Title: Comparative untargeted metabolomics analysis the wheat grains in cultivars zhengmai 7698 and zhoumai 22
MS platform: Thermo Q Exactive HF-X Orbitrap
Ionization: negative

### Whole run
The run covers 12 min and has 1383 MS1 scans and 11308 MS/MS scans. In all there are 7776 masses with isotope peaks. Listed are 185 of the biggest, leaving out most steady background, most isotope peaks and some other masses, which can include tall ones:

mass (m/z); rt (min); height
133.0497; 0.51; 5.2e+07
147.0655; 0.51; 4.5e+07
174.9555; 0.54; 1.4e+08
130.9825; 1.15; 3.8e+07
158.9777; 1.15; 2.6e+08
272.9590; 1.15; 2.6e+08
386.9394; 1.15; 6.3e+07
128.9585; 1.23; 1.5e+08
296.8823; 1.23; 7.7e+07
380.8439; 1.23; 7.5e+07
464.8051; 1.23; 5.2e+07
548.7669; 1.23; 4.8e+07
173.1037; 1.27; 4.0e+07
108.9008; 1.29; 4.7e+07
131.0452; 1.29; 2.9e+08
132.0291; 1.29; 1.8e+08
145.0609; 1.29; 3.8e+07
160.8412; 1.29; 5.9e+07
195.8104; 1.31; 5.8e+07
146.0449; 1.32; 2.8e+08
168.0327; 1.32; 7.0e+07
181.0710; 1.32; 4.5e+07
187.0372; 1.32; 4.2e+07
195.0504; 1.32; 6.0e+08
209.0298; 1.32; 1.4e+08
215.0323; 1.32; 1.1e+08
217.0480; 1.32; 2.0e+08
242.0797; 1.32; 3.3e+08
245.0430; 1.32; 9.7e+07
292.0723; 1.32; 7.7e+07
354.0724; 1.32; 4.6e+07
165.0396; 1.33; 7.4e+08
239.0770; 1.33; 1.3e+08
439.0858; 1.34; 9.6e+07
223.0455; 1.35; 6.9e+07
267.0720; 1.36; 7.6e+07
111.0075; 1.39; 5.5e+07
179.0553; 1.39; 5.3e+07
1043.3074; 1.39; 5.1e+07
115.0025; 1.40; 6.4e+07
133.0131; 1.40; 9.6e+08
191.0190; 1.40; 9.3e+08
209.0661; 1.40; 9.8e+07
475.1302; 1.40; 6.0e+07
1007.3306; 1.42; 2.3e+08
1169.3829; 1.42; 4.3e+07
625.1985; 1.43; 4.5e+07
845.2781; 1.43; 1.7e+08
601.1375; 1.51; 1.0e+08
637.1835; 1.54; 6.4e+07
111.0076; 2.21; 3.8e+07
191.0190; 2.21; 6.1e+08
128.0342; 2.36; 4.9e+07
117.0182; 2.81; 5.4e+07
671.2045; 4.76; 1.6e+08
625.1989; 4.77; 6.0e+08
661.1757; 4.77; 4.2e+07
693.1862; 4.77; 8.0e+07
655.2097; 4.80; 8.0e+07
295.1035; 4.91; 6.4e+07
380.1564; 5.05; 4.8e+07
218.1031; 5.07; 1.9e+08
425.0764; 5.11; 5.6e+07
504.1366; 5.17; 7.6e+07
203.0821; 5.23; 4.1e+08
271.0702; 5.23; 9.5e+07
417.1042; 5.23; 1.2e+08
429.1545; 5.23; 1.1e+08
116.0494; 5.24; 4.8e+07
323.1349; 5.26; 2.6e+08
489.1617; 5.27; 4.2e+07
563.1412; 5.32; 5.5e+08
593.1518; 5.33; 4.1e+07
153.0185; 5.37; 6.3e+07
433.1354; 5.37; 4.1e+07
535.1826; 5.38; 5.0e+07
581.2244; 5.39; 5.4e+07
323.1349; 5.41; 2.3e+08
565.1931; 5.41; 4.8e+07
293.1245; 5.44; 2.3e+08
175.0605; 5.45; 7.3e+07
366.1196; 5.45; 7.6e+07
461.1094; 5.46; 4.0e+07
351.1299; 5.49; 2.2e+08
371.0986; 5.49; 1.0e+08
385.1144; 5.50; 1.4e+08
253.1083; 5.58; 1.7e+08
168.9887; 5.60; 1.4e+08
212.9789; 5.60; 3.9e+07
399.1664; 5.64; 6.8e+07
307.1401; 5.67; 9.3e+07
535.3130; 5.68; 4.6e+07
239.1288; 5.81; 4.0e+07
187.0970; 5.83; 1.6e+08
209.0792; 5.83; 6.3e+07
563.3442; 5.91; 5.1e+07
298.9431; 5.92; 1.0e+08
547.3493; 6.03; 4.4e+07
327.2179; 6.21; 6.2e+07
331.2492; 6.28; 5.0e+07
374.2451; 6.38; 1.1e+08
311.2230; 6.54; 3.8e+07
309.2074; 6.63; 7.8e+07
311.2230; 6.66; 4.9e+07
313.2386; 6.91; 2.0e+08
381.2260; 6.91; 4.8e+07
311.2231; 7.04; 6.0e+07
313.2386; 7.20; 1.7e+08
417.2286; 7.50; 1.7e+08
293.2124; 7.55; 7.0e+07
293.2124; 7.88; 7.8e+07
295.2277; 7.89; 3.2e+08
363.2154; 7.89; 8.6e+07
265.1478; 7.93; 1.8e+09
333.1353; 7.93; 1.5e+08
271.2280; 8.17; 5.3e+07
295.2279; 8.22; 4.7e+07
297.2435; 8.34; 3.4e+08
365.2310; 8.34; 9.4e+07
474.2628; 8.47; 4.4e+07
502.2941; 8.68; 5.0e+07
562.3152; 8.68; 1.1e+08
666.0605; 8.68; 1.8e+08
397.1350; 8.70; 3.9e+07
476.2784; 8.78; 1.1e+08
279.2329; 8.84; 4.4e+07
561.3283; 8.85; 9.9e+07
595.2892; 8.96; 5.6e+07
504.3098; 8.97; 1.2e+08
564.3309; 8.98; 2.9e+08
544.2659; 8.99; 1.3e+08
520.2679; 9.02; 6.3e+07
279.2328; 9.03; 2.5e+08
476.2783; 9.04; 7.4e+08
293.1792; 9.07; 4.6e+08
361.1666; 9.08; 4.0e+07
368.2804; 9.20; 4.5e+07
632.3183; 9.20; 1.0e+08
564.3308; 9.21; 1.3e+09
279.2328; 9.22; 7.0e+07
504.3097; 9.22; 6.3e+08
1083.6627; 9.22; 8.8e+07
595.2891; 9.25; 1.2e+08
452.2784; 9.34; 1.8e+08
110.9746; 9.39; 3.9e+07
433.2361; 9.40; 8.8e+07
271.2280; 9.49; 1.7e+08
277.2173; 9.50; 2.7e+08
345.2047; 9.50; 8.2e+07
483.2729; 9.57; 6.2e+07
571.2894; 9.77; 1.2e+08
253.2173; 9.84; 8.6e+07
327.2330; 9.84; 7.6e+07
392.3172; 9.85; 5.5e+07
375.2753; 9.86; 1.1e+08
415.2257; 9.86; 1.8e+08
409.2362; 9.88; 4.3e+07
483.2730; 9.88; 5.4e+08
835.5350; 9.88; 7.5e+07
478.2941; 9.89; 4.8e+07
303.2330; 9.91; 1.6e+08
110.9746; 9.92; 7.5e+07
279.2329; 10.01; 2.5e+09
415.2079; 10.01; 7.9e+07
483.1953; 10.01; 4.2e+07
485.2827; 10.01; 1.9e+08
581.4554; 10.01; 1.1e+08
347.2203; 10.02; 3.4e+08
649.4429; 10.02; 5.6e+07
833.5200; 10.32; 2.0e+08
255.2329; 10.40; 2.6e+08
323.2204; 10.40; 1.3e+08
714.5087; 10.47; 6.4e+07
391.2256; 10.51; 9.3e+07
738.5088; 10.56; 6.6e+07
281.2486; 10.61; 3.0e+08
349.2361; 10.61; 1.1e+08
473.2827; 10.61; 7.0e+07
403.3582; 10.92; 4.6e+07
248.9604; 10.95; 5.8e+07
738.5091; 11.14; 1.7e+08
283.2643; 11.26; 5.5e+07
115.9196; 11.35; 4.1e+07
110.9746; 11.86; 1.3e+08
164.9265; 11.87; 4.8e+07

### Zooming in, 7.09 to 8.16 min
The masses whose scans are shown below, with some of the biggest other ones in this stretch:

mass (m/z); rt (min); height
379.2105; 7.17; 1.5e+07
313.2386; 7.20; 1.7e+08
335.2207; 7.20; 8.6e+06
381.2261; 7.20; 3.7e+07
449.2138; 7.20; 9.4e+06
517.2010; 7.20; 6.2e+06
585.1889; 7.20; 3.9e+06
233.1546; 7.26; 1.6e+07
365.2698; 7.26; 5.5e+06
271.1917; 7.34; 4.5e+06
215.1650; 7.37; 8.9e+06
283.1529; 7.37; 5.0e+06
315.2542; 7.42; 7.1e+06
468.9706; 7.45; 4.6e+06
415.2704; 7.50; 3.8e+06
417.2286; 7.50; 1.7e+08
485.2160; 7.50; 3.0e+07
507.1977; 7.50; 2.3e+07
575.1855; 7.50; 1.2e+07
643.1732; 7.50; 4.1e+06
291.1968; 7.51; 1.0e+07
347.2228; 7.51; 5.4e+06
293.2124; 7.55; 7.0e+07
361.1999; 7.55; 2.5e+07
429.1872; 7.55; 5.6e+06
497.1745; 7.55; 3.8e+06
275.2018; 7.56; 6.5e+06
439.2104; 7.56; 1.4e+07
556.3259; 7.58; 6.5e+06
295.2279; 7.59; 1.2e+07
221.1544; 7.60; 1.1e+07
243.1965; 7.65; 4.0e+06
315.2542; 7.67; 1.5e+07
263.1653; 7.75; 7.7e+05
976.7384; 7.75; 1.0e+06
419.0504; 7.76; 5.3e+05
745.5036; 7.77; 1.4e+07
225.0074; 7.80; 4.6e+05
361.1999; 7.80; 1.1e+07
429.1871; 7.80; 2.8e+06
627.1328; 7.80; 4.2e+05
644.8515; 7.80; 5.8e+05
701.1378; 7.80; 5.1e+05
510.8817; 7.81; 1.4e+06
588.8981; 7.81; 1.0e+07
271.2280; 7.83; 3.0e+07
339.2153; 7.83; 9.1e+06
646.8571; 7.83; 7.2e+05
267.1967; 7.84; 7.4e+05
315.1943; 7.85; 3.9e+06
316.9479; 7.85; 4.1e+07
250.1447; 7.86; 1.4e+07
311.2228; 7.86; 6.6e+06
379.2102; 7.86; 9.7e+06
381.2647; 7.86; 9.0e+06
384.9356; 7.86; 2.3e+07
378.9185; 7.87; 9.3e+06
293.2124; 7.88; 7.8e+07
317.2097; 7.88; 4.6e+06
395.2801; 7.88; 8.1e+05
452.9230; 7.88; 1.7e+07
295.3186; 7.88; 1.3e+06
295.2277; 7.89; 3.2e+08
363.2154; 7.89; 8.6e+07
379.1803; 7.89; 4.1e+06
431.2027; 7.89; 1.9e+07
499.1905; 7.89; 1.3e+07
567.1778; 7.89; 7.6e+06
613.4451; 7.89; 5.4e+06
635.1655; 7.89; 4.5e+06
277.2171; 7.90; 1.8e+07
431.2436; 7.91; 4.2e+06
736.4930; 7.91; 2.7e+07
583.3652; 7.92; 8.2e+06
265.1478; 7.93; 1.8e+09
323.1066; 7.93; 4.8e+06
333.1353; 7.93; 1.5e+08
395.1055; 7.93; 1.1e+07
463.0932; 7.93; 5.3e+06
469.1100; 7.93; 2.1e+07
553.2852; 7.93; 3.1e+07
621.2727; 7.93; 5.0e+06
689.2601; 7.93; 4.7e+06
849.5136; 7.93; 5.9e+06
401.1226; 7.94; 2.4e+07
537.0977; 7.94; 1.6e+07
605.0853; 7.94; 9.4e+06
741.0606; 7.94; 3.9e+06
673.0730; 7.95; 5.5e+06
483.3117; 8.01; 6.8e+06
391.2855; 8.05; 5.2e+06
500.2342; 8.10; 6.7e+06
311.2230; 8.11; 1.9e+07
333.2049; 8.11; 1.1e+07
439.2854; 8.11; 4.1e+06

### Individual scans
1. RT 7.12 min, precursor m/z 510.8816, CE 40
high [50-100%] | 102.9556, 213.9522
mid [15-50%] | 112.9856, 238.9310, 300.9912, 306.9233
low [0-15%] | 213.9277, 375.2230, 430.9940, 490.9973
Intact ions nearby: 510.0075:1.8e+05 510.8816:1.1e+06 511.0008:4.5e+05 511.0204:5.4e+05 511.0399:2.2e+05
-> Reads as inorganic or metal-containing ion. A better scan would help confirm this. Confidence 0.78. The spectrum may be mixed.

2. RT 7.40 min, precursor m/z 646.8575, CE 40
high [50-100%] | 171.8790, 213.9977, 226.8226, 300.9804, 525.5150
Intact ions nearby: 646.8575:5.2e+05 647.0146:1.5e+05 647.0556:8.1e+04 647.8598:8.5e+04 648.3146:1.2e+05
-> Reads as inorganic or metal-containing ion. Confidence 0.65.

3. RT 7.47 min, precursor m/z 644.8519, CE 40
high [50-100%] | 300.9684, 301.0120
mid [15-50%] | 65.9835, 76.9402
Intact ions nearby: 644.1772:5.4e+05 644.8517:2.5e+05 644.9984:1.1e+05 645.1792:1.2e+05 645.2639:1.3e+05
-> Reads as inorganic or metal-containing ion. Confidence 0.65. The spectrum may be mixed.

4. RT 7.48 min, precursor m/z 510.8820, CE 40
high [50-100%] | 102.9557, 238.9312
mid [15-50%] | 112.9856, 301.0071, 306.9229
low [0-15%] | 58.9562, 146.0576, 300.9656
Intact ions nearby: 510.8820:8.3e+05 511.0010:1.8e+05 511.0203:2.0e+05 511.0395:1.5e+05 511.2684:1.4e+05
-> Reads as inorganic or metal-containing ion. Confidence 0.80.

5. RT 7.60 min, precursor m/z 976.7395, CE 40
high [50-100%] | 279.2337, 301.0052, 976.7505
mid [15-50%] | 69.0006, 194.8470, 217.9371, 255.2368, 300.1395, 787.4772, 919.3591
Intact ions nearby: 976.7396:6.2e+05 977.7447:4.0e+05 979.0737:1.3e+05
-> Ion formula probably C57H103NO9P-. A better scan would help confirm this.

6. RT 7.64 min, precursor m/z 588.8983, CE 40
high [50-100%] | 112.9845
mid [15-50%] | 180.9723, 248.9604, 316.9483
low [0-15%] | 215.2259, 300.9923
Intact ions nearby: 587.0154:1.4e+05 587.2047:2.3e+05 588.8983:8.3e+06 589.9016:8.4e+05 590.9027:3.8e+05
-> Reads as inorganic or metal-containing ion. Confidence 0.80.

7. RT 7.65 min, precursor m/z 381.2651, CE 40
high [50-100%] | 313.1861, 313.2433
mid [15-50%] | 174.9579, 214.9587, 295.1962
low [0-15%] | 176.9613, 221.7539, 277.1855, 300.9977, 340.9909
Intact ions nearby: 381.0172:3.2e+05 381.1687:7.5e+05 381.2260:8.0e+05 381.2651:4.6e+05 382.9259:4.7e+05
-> Ion formula probably C22H37O5-. A better scan would help confirm this. Much of the strong signal is not assigned to this ion. The spectrum may be mixed.

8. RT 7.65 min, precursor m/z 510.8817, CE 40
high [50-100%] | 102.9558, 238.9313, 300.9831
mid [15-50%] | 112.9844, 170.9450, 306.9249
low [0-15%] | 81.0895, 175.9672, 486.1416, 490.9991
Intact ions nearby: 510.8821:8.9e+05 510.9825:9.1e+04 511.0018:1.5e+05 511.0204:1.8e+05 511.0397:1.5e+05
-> Reads as inorganic or metal-containing ion. Confidence 0.80.

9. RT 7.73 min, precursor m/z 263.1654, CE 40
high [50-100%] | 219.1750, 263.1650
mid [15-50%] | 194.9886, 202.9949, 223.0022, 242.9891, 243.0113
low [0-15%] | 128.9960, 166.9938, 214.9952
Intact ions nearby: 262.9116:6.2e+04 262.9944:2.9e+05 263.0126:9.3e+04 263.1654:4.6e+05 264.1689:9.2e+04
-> Composition C16H23O3-; not identified further. Confidence 0.99.
Peak formulas, by exact mass: 219.1750 = C15H23O- loss of CO2; 263.1650 = C16H23O3- precursor

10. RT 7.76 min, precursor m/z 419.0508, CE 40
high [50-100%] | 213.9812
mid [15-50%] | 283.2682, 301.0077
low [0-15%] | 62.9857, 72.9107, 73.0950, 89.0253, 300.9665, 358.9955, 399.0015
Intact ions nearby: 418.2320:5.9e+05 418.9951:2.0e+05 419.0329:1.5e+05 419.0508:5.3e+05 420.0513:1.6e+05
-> Ranked ion formulas (unconfirmed): C12H21O12P2-, score 0.43. The spectrum may be mixed.

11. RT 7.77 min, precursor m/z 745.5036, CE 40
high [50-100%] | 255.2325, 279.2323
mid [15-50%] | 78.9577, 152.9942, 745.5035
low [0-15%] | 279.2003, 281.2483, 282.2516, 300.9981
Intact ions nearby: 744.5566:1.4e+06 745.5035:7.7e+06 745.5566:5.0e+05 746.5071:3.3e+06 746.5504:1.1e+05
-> The fragments point to phosphatidylglycerol (or its isomer BMP): PG 16:0_18:2, C40H75O10P, [M-H]-.
Peak formulas, by exact mass: 78.9577 = O3P-; 152.9942 = C3H6O5P-; 279.2323 = C18H31O2-; 745.5035 = C40H74O10P- precursor

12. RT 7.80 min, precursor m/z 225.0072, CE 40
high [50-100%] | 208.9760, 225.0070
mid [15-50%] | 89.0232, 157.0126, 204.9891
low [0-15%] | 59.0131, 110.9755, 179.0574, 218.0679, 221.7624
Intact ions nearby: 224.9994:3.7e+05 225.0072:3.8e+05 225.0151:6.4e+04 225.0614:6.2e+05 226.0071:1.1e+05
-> Unknown. The spectrum may be mixed.

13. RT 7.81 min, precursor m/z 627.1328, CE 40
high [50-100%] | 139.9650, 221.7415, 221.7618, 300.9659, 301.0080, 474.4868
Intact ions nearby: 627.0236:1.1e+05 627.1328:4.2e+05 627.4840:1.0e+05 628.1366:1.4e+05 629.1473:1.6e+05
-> Reads as inorganic or metal-containing ion. Confidence 0.65.

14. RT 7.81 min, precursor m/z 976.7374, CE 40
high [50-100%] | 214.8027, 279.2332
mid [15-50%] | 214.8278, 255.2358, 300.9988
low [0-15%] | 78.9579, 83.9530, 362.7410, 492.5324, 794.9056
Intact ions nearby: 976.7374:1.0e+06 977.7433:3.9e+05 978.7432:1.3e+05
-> Ion formula probably C57H103NO9P-. A better scan would help confirm this. Much of the strong signal is not assigned to this ion.

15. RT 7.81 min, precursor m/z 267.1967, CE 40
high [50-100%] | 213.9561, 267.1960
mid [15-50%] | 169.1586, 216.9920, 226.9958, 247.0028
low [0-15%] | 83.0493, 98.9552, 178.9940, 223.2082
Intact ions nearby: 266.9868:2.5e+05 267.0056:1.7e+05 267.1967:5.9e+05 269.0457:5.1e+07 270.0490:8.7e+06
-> Ion formula probably C16H27O3-.

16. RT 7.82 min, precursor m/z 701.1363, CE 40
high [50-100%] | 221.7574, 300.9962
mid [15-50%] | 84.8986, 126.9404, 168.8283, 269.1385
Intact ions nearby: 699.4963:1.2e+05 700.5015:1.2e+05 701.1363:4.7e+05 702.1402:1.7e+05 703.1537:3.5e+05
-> Ion formula probably C32H29O18-. Much of the strong signal is not assigned to this ion.

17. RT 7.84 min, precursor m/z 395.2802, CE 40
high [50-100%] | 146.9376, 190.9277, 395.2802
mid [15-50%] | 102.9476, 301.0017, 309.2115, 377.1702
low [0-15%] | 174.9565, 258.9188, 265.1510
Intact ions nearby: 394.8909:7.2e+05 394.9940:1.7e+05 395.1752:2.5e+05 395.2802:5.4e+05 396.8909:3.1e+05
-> Ion formula probably C23H39O5-. Much of the strong signal is not assigned to this ion. The spectrum may be mixed.

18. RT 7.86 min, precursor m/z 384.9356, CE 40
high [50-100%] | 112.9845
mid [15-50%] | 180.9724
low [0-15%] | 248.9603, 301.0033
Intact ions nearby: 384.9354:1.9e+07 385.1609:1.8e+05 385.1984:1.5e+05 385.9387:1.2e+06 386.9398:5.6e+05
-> Likely salt cluster ion: C6O6F9Na2-. Confidence 0.96.

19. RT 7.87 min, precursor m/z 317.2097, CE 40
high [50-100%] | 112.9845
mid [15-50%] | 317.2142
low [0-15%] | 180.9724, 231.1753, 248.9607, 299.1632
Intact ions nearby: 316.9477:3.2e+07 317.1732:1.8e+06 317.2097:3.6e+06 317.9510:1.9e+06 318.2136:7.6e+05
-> Ion formula probably C18H30NaO3-. Another ion of the same compound would help confirm this. Much of the strong signal is not assigned to this ion. The spectrum may be mixed.

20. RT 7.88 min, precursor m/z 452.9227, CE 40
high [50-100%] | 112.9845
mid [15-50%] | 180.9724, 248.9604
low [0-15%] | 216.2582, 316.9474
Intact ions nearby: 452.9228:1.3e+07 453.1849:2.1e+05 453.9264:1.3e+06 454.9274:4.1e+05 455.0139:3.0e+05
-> Reads as inorganic or metal-containing ion. Confidence 0.80.

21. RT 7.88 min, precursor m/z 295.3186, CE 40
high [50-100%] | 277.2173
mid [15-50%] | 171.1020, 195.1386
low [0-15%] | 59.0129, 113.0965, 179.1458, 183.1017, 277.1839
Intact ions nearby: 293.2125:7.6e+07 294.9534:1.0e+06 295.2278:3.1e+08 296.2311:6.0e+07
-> No confident match or formula. The spectrum may be mixed.

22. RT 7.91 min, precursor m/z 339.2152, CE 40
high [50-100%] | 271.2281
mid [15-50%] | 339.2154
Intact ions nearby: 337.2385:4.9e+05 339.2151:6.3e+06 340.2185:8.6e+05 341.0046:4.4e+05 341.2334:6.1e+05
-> Composition C17H32NaO5-; not identified further. Another ion of the same compound would help confirm this.

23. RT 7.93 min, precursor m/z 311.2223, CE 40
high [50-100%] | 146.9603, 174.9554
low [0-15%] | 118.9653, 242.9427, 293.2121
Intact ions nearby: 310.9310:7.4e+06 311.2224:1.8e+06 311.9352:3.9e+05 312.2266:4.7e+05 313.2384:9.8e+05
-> Ion formula probably C18H31O4-. Another ion of the same compound would help confirm this. Much of the strong signal is not assigned to this ion. The spectrum may be mixed.

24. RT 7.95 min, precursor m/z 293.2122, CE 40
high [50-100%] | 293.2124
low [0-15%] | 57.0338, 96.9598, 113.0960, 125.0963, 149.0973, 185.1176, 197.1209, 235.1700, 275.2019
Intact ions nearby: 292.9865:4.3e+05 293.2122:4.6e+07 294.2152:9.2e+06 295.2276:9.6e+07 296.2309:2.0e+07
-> Unknown.

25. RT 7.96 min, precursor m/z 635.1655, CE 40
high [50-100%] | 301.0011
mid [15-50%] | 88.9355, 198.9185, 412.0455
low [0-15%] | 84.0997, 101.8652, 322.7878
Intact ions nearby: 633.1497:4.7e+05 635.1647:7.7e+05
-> Ranked ion formulas (unconfirmed): C26H37O14P2-, score 0.11.

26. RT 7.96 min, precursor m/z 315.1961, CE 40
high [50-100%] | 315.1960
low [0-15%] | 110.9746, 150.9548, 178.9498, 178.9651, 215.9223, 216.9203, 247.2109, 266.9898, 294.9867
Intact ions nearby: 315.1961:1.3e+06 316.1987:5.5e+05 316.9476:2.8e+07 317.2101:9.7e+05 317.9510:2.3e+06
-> Ion formula probably C20H27O3-. A better scan would help confirm this.

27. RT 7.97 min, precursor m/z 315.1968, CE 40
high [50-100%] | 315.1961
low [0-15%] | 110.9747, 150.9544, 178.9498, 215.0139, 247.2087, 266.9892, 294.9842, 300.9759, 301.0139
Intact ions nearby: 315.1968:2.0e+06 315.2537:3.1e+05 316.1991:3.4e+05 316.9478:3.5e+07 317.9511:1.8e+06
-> Ion formula probably C20H27O3-.

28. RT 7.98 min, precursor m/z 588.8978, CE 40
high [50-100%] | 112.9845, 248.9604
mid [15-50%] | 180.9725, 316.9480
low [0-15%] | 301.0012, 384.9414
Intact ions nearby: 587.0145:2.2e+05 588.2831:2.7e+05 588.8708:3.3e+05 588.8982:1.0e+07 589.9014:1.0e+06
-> Reads as inorganic or metal-containing ion. Confidence 0.80.

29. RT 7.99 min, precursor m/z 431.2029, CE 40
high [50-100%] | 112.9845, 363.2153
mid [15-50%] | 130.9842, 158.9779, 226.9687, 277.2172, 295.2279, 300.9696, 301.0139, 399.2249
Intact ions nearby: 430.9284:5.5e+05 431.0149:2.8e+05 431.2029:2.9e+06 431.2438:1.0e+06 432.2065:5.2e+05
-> Likely magnesium adduct ion: MgC15H36N2O8Cl-. Confidence 0.53.

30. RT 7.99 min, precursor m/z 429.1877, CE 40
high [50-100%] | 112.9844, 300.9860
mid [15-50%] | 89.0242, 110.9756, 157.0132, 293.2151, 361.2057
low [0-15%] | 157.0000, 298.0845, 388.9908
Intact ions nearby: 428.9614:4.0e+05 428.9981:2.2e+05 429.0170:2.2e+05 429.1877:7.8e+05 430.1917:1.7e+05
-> Unassigned. The spectrum may be mixed.

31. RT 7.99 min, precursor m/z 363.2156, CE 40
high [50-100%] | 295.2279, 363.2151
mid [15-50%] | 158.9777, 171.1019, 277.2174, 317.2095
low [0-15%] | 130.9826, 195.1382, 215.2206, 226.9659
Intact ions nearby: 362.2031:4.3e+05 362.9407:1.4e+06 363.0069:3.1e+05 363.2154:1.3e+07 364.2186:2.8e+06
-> Ion formula probably C19H32NaO5-. Another ion of the same compound would help confirm this.

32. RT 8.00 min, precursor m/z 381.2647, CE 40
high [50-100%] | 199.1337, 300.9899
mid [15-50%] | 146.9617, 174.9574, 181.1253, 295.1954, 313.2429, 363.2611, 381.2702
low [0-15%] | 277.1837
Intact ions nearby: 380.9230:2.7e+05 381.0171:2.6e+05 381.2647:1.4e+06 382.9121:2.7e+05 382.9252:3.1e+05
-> Composition C22H37O5-; not identified further. Much of the strong signal is not assigned to this ion.

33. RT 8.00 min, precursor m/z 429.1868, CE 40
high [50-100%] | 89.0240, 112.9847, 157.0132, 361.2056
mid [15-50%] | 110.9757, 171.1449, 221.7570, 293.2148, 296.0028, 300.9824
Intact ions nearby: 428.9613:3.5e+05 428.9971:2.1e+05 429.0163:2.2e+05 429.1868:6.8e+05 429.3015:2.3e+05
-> No confident match or formula. The spectrum may be mixed.

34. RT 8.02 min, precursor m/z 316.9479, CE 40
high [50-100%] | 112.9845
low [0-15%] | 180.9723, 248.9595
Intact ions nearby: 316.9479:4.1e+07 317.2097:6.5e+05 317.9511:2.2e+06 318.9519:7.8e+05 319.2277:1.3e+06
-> Likely salt cluster ion: C5HO6F6Na2-. Confidence 0.95.

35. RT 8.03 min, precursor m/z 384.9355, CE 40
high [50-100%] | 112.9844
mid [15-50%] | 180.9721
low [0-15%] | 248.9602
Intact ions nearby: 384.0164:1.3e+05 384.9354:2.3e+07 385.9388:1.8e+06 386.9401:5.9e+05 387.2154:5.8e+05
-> Likely salt cluster ion: C6O6F9Na2-. Confidence 0.96.

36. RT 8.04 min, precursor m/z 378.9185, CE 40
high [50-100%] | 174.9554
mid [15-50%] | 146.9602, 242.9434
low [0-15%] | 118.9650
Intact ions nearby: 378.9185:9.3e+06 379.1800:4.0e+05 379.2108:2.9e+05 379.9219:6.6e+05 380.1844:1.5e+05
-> Reads as inorganic or metal-containing ion. Confidence 0.80.

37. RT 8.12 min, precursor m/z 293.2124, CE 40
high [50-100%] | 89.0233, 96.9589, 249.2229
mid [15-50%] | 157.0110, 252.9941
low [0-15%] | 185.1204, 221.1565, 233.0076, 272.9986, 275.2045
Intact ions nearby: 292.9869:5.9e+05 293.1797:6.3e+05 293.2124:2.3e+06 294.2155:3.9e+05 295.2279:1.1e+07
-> Unassigned.

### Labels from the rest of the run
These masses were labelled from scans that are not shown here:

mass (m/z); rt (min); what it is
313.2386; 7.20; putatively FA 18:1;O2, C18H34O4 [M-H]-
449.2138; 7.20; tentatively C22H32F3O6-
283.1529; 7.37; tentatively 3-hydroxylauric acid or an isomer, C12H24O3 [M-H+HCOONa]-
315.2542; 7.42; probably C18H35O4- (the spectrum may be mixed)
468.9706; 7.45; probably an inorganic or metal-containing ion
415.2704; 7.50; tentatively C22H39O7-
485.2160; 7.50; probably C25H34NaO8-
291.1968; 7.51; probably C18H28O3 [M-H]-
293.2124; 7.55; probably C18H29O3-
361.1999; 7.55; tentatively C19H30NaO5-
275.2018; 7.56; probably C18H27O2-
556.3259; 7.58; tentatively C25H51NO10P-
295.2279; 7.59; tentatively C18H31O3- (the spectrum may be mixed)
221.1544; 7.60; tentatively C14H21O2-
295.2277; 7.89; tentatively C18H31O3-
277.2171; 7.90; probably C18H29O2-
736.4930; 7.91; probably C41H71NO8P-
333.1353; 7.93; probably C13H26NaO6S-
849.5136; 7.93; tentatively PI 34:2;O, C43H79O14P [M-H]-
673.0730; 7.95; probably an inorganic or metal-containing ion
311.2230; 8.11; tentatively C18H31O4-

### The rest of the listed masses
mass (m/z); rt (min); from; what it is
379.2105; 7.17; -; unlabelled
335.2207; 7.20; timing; probably [M+Na-2H]- of the molecule that gives 313.2386 (putatively FA 18:1;O2)
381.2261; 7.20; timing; probably [M-H+HCOONa]- of the molecule that gives 313.2386 (putatively FA 18:1;O2)
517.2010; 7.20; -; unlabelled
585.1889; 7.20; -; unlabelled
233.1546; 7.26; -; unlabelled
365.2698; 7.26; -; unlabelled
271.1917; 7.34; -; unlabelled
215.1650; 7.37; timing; probably [M-H]- of the molecule that gives 283.1529 (tentatively 3-hydroxylauric acid or an isomer)
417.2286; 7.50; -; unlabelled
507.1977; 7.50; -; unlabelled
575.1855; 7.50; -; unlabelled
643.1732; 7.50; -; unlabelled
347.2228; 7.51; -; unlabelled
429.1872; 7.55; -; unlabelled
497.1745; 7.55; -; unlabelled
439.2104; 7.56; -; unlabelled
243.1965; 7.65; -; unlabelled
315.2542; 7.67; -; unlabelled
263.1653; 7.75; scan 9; C16H23O3-
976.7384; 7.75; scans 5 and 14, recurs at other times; tentatively C57H103NO9P- (perhaps background, or a peak's tail)
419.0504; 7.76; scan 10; unlabelled
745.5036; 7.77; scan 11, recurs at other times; PG 16:0_18:2 or its isomer BMP, C40H75O10P [M-H]- (perhaps background, or a peak's tail)
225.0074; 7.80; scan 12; unlabelled
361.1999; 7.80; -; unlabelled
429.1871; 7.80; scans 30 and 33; unlabelled
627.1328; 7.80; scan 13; probably an inorganic or metal-containing ion
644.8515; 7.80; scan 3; probably an inorganic or metal-containing ion
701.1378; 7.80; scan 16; tentatively C32H29O18- (the spectrum may be mixed)
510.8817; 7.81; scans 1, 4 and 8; probably an inorganic or metal-containing ion
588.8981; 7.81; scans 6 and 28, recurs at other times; probably an inorganic or metal-containing ion (perhaps background, or a peak's tail)
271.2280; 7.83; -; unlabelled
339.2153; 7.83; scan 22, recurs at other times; probably C17H32NaO5- (perhaps background, or a peak's tail)
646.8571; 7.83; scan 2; probably an inorganic or metal-containing ion
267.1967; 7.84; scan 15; tentatively C16H27O3-
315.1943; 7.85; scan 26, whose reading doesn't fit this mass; unlabelled
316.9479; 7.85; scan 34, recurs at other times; probably a salt cluster ion (perhaps background, or a peak's tail)
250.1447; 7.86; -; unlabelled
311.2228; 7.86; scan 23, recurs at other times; tentatively C18H31O4- (the spectrum may be mixed) (perhaps background, or a peak's tail)
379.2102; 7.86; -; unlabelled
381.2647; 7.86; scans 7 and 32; tentatively C22H37O5- (the spectrum may be mixed)
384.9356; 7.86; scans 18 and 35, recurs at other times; probably a salt cluster ion (perhaps background, or a peak's tail)
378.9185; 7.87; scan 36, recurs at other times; probably an inorganic or metal-containing ion (perhaps background, or a peak's tail)
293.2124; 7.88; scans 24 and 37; unlabelled
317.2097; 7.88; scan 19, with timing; probably [M+Na-2H]- of the molecule that gives 295.2277 (tentatively C18H32O3)
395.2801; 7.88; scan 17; tentatively C23H39O5- (the spectrum may be mixed)
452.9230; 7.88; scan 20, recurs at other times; probably an inorganic or metal-containing ion (perhaps background, or a peak's tail)
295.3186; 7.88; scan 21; unlabelled
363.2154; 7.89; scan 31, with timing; probably [M-H+HCOONa]- of the molecule that gives 295.2277 (tentatively C18H32O3)
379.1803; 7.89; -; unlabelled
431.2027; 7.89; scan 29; probably a magnesium adduct ion
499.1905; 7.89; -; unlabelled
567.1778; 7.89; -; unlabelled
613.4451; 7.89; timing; probably [2M+Na-2H]- of the molecule that gives 295.2277 (tentatively C18H32O3)
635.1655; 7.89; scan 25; unlabelled
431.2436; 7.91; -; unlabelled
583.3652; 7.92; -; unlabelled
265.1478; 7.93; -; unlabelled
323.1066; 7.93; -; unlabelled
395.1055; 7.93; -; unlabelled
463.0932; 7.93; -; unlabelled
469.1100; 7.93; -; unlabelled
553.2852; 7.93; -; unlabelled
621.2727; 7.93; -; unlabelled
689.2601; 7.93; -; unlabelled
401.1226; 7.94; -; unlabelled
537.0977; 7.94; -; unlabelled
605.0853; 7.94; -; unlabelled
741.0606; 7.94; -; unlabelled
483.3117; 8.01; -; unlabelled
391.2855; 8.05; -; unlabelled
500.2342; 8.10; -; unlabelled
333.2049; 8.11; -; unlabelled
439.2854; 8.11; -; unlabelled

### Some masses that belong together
- At 7.20 min, 3 masses probably come from one molecule, putatively FA 18:1;O2 (C18H34O4): 313.2386 [M-H]-, 335.2207 [M+Na-2H]- and 381.2261 [M-H+HCOONa]-.
- At 7.37 min, 2 masses probably come from one molecule, tentatively 3-hydroxylauric acid or an isomer (C12H24O3): 283.1529 [M-H+HCOONa]- and 215.1650 [M-H]-.
- At 7.89 min, 4 masses probably come from one molecule, C18H32O3: 295.2277 [M-H]-, 317.2097 [M+Na-2H]-, 363.2154 [M-H+HCOONa]- and 613.4451 [2M+Na-2H]-.